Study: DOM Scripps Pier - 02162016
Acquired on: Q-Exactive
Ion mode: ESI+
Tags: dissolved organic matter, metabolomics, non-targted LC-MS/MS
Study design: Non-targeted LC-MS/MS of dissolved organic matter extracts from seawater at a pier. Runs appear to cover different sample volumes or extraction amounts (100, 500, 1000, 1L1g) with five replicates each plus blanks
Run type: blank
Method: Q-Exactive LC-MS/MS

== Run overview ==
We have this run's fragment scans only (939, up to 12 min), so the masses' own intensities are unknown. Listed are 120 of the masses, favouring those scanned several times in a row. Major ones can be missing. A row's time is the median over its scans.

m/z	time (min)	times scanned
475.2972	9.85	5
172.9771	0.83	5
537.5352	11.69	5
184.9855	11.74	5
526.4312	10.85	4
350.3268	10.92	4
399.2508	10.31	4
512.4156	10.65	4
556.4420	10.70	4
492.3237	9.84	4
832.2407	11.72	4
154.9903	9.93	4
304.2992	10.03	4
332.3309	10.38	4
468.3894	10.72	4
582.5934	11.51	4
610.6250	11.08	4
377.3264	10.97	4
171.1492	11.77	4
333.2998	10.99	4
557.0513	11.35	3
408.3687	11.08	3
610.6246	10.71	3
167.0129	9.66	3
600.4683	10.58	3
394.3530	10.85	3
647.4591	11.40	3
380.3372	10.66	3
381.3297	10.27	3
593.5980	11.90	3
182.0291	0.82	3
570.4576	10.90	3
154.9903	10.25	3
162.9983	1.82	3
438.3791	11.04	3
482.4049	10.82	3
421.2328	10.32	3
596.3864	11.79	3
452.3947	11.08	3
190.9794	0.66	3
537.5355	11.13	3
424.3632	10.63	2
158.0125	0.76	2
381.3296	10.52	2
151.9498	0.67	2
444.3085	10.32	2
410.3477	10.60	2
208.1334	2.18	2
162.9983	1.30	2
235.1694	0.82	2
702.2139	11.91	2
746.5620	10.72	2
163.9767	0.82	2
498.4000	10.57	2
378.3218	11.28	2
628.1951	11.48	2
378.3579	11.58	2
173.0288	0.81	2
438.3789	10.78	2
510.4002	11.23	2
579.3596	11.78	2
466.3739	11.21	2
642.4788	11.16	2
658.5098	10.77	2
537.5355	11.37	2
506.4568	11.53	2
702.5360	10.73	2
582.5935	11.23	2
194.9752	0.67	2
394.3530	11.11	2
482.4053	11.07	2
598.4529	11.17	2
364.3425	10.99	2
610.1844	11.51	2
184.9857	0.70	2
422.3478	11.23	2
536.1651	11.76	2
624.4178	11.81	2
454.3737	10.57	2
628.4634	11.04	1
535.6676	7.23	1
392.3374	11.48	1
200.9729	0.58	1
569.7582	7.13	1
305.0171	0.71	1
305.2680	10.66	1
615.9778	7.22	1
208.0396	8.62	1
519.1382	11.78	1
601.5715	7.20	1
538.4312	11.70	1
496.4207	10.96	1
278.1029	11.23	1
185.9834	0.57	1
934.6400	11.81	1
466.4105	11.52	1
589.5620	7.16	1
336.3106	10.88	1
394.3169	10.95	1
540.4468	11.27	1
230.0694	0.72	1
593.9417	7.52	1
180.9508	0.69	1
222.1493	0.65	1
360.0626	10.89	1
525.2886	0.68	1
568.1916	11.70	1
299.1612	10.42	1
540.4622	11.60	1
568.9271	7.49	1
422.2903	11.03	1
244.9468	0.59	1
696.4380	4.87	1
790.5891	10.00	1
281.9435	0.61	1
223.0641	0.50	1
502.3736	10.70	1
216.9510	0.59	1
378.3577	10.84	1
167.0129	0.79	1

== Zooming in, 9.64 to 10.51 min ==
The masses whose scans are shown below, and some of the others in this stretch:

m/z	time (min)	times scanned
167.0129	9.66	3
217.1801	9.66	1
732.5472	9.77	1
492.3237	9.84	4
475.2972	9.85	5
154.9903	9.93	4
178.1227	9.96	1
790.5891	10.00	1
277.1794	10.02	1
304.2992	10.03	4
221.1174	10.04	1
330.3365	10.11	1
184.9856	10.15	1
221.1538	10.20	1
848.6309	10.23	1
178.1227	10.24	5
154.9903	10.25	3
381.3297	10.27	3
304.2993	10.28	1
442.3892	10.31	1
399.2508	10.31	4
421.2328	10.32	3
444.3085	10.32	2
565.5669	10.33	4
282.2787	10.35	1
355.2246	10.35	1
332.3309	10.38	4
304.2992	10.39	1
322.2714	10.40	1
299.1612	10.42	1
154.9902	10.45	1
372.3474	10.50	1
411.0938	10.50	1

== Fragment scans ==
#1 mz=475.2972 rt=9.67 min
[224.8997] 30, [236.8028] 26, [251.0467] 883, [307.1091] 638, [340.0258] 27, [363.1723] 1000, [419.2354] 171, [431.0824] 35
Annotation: Tentatively bis(2,4-ditert-butylphenyl) hydrogen phosphate, CC(C)(C)c1ccc(OP(=O)(O)Oc2ccc(C(C)(C)C)cc2C(C)(C)C)c(C(C)(C)C)c1 (C28H43O4P, [M+H]+).
Peak assignments: 251.0467 = C12H12O4P+ | 307.1091 = C16H20O4P+ (loss of C12H24) | 363.1723 = C20H28O4P+ (loss of C8H16) | 419.2354 = C24H36O4P+ (loss of C4H8)
Ranked candidates for C28H43O4P [M+H]+: 59% bis(2,4-ditert-butylphenyl) hydrogen phosphate, CC(C)(C)c1ccc(OP(=O)(O)Oc2ccc(C(C)(C)C)cc2C(C)(C)C)c(C(C)(C)C)c1 | 41% something else

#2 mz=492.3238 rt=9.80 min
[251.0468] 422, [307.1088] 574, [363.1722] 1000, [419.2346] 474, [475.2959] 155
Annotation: Comes out with scan 1, and together they fit one molecule, C28H43O4P, as [M+H]+ there and [M+NH4]+ here. Tentatively bis(2,4-ditert-butylphenyl) hydrogen phosphate, CC(C)(C)c1ccc(OP(=O)(O)Oc2ccc(C(C)(C)C)cc2C(C)(C)C)c(C(C)(C)C)c1 (C28H43O4P, [M+NH4]+). Class: Organic phosphoric acids and derivatives.
Peak assignments: 251.0468 = C12H12O4P+ | 307.1088 = C16H20O4P+ (loss of C12H27N) | 363.1722 = C20H28O4P+ (loss of C8H19N) | 419.2346 = C24H36O4P+ (loss of C4H11N) | 475.2959 = C28H44O4P+ (loss of NH3)
Ranked candidates for C28H43O4P [M+NH4]+: 63% bis(2,4-ditert-butylphenyl) hydrogen phosphate, CC(C)(C)c1ccc(OP(=O)(O)Oc2ccc(C(C)(C)C)cc2C(C)(C)C)c(C(C)(C)C)c1 | 4% bis(2,6-ditert-butylphenyl) hydrogen phosphate, CC(C)(C)c1cccc(C(C)(C)C)c1OP(=O)(O)Oc1c(C(C)(C)C)cccc1C(C)(C)C | 3% bis(3,5-ditert-butylphenyl) hydrogen phosphate, CC(C)(C)c1cc(OP(=O)(O)Oc2cc(C(C)(C)C)cc(C(C)(C)C)c2)cc(C(C)(C)C)c1 | 30% something else

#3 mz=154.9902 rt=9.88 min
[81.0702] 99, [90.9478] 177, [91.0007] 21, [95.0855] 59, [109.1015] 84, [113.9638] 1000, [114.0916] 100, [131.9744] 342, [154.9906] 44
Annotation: Likely iron adduct ion: FeC4H7N2O+.

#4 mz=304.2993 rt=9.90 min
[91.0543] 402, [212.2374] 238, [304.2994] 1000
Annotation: Benzododecinium, CCCCCCCCCCCC[N+](C)(C)Cc1ccccc1 or a close isomer (C21H38N, [M]+). Class: Benzene and substituted derivatives.
Peak assignments: 91.0543 = C7H7+ | 212.2374 = C14H30N+ (loss of C7H8) | 304.2994 = C21H38N+ precursor

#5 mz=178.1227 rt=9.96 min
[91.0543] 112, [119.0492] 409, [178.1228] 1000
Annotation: The ion is C11H16NO+.
Peak assignments: 91.0543 = C7H7+ (loss of C4H9NO) | 119.0492 = C8H7O+ (loss of C3H9N) | 178.1228 = C11H16NO+ precursor

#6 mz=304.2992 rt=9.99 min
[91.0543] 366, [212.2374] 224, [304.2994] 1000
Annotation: Benzododecinium, CCCCCCCCCCCC[N+](C)(C)Cc1ccccc1 or a close isomer (C21H38N, [M]+). Class: Benzene and substituted derivatives.
Peak assignments: 91.0543 = C7H7+ | 212.2374 = C14H30N+ (loss of C7H8) | 304.2994 = C21H38N+ precursor

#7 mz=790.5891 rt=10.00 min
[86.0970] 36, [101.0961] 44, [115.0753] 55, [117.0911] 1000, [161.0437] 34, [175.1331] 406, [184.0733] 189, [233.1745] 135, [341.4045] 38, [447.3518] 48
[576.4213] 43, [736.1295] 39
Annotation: [M+NH4]+ of C39H80O14, probably CC(O)COC(C)COC(C)COC(C)COC(C)COC(C)COC(C)COC(C)COC(C)COC(C)COC(C)COC(C)COC(C)CO.
Peak assignments: 101.0961 = C6H13O+ | 115.0753 = C6H11O2+ | 117.0911 = C6H13O2+ | 175.1331 = C9H19O3+ | 233.1745 = C12H25O4+
Ranked candidates for C39H80O14 [M+NH4]+: 74% CC(O)COC(C)COC(C)COC(C)COC(C)COC(C)COC(C)COC(C)COC(C)COC(C)COC(C)COC(C)COC(C)CO | 26% something else

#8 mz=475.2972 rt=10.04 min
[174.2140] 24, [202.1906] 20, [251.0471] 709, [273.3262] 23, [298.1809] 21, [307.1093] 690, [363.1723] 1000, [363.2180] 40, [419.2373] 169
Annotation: Tentatively bis(2,4-ditert-butylphenyl) hydrogen phosphate, CC(C)(C)c1ccc(OP(=O)(O)Oc2ccc(C(C)(C)C)cc2C(C)(C)C)c(C(C)(C)C)c1 (C28H43O4P, [M+H]+).
Peak assignments: 251.0471 = C12H12O4P+ | 307.1093 = C16H20O4P+ (loss of C12H24) | 363.1723 = C20H28O4P+ (loss of C8H16) | 419.2373 = C24H36O4P+ (loss of C4H8)
Ranked candidates for C28H43O4P [M+H]+: 59% bis(2,4-ditert-butylphenyl) hydrogen phosphate, CC(C)(C)c1ccc(OP(=O)(O)Oc2ccc(C(C)(C)C)cc2C(C)(C)C)c(C(C)(C)C)c1 | 41% something else

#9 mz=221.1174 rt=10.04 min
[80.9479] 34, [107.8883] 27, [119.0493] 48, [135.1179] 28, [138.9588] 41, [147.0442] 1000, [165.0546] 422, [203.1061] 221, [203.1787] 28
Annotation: The ion is C13H17O3+. Class: Cinnamic acids and derivatives.
Peak assignments: 119.0493 = C8H7O+ (loss of C5H10O2) | 147.0442 = C9H7O2+ (loss of C4H10O) | 165.0546 = C9H9O3+ (loss of C4H8) | 203.1061 = C13H15O2+ (loss of H2O)

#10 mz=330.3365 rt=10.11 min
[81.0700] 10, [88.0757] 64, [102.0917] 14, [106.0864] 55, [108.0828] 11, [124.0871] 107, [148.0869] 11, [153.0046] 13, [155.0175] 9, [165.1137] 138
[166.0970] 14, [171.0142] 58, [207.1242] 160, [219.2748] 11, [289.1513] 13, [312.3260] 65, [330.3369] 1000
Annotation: Ion formula probably C20H44NO2+. This scan alone may not settle the call.

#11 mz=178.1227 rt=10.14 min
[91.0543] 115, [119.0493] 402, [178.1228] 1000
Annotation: The ion is C11H16NO+.
Peak assignments: 91.0543 = C7H7+ (loss of C4H9NO) | 119.0493 = C8H7O+ (loss of C3H9N) | 178.1228 = C11H16NO+ precursor

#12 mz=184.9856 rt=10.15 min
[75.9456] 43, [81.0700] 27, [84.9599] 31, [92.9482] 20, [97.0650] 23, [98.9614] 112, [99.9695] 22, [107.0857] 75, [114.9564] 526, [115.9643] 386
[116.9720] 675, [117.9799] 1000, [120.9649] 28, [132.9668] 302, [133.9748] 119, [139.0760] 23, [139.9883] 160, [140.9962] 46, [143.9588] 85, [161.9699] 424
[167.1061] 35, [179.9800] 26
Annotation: Likely inorganic or metal-containing ion.

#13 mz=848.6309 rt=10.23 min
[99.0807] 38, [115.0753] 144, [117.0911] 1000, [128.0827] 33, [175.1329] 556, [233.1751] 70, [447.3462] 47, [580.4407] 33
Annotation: [M+NH4]+ of C42H86O15, probably CC(O)COC(C)COC(C)COC(C)COC(C)COC(C)COC(C)COC(C)COC(C)COC(C)COC(C)COC(C)COC(C)COC(C)CO. Class: Organooxygen compounds.
Peak assignments: 115.0753 = C6H11O2+ | 117.0911 = C6H13O2+ | 175.1329 = C9H19O3+ | 233.1751 = C12H25O4+ | 447.3462 = C28H47O4+
Ranked candidates for C42H86O15 [M+NH4]+: 78% CC(O)COC(C)COC(C)COC(C)COC(C)COC(C)COC(C)COC(C)COC(C)COC(C)COC(C)COC(C)COC(C)COC(C)CO | 22% something else

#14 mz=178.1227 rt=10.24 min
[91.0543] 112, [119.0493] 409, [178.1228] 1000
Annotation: The ion is C11H16NO+.
Peak assignments: 91.0543 = C7H7+ (loss of C4H9NO) | 119.0493 = C8H7O+ (loss of C3H9N) | 178.1228 = C11H16NO+ precursor

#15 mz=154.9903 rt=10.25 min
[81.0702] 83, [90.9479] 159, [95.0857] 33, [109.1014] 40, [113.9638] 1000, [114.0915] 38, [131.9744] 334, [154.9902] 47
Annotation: Likely iron adduct ion: FeC4H7N2O+.

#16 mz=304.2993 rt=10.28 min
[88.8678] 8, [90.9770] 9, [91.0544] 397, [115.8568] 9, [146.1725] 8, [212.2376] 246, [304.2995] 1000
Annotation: Benzododecinium, CCCCCCCCCCCC[N+](C)(C)Cc1ccccc1 or a close isomer (C21H38N, [M]+). Class: Benzene and substituted derivatives.
Peak assignments: 91.0544 = C7H7+ | 212.2376 = C14H30N+ (loss of C7H8) | 304.2995 = C21H38N+ precursor

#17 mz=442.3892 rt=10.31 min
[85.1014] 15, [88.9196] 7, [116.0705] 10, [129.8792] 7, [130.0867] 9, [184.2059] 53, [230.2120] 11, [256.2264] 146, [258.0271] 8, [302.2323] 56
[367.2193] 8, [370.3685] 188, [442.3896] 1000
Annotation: Ion formula probably C26H52NO4+.
Peak assignments: 85.1014 = C6H13+ | 116.0705 = C5H10NO2+ | 130.0867 = C6H12NO2+ | 184.2059 = C12H26N+ | 230.2120 = C13H28NO2+ | 256.2264 = C15H30NO2+ (loss of C11H22O2) | 302.2323 = C16H32NO4+ (loss of C10H20) | 370.3685 = C23H48NO2+ (loss of C3H4O2) | 442.3896 = C26H52NO4+ precursor

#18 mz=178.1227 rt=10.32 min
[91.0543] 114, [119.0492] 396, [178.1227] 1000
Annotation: The ion is C11H16NO+.
Peak assignments: 91.0543 = C7H7+ (loss of C4H9NO) | 119.0492 = C8H7O+ (loss of C3H9N) | 178.1227 = C11H16NO+ precursor

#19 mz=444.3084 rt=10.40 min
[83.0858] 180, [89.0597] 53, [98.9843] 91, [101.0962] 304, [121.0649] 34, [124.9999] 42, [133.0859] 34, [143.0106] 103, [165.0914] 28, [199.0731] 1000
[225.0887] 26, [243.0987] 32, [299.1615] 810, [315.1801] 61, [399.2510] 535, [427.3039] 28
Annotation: C20H47NO7P+; most likely C20H43O7P as [M+NH4]+. No structure assigned.
Peak assignments: 83.0858 = C6H11+ | 89.0597 = C4H9O2+ | 98.9843 = H4O4P+ | 101.0962 = C6H13O+ | 124.9999 = C2H6O4P+ | 143.0106 = C2H8O5P+ | 199.0731 = C6H16O5P+ | 299.1615 = C12H28O6P+ (loss of C8H19NO) | 399.2510 = C18H40O7P+ (loss of C2H7N)
Ranked candidates for C20H43O7P [M+NH4]+: 10% CCCCCCOCCOP(=O)(OCCOCCCC)OCCOCCCC (in silico) | 90% something else

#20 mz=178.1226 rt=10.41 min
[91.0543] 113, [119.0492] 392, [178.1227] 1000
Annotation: The ion is C11H16NO+.
Peak assignments: 91.0543 = C7H7+ (loss of C4H9NO) | 119.0492 = C8H7O+ (loss of C3H9N) | 178.1227 = C11H16NO+ precursor

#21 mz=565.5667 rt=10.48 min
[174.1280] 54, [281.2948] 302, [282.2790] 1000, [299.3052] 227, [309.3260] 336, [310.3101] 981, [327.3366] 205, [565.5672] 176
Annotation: [M+H]+ of C36H72N2O2; probably N-[2-(hexadecanoylamino)ethyl]octadecanamide, CCCCCCCCCCCCCCCCCC(=O)NCCNC(=O)CCCCCCCCCCCCCCC or a near isomer.
Peak assignments: 174.1280 = C12H16N+ | 281.2948 = C18H37N2+ | 282.2790 = C18H36NO+ | 299.3052 = C18H39N2O+ | 309.3260 = C20H41N2+ | 310.3101 = C20H40NO+ | 327.3366 = C20H43N2O+ | 565.5672 = C36H73N2O2+ precursor

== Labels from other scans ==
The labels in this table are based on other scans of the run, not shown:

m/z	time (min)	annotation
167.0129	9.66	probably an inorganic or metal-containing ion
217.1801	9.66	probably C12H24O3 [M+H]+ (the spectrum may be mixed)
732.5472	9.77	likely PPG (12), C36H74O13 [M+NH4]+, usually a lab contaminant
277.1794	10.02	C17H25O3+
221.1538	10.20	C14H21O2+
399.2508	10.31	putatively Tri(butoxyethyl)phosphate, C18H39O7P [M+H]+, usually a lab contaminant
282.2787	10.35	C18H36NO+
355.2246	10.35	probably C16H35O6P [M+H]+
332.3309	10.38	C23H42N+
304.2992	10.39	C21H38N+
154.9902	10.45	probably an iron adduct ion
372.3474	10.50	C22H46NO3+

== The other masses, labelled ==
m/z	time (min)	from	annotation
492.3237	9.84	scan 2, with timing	probably [M+NH4]+ of the molecule that gives 475.2972 (C28H43O4P), usually a lab contaminant
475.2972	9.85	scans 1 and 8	tentatively bis(2,4-ditert-butylphenyl) hydrogen phosphate, C28H43O4P [M+H]+, usually a lab contaminant
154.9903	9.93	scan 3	probably an iron adduct ion
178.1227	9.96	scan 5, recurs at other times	C11H16NO+ (perhaps background, or a peak's tail)
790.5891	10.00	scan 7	likely CC(O)COC(C)COC(C)COC(C)COC(C)COC(C)COC(C)COC(C)COC(C)COC(C)COC(C)COC(C)COC(C)CO, C39H80O14 [M+NH4]+, usually a lab contaminant
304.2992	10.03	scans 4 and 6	Benzododecinium or an isomer, C21H38N [M]+, usually a lab contaminant
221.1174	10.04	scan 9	C13H17O3+
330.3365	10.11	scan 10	tentatively C20H44NO2+
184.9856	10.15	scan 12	probably an inorganic or metal-containing ion
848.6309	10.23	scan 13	likely CC(O)COC(C)COC(C)COC(C)COC(C)COC(C)COC(C)COC(C)COC(C)COC(C)COC(C)COC(C)COC(C)COC(C)CO, C42H86O15 [M+NH4]+, usually a lab contaminant
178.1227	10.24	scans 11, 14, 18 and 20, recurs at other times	C11H16NO+ (perhaps background, or a peak's tail)
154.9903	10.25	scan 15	probably an iron adduct ion
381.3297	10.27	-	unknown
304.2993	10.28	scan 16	Benzododecinium or an isomer, C21H38N [M]+, usually a lab contaminant
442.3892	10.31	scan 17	tentatively C26H52NO4+
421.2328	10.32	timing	probably [M+Na]+ of the molecule that gives 399.2508 (putatively Tri(butoxyethyl)phosphate), usually a lab contaminant
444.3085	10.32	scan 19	probably C20H43O7P [M+NH4]+
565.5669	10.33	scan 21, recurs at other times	likely N-[2-(hexadecanoylamino)ethyl]octadecanamide or an isomer, C36H72N2O2 [M+H]+, usually a lab contaminant (perhaps background, or a peak's tail)
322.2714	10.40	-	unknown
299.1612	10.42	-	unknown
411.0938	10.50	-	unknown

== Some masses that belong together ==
- At 9.85 min, 2 masses probably come from one molecule, tentatively bis(2,4-ditert-butylphenyl) hydrogen phosphate (C28H43O4P), usually a lab contaminant: 475.2972 [M+H]+ and 492.3237 [M+NH4]+.
- At 10.31 min, 2 masses probably come from one molecule, putatively Tri(butoxyethyl)phosphate (C18H39O7P), usually a lab contaminant: 399.2508 [M+H]+ and 421.2328 [M+Na]+.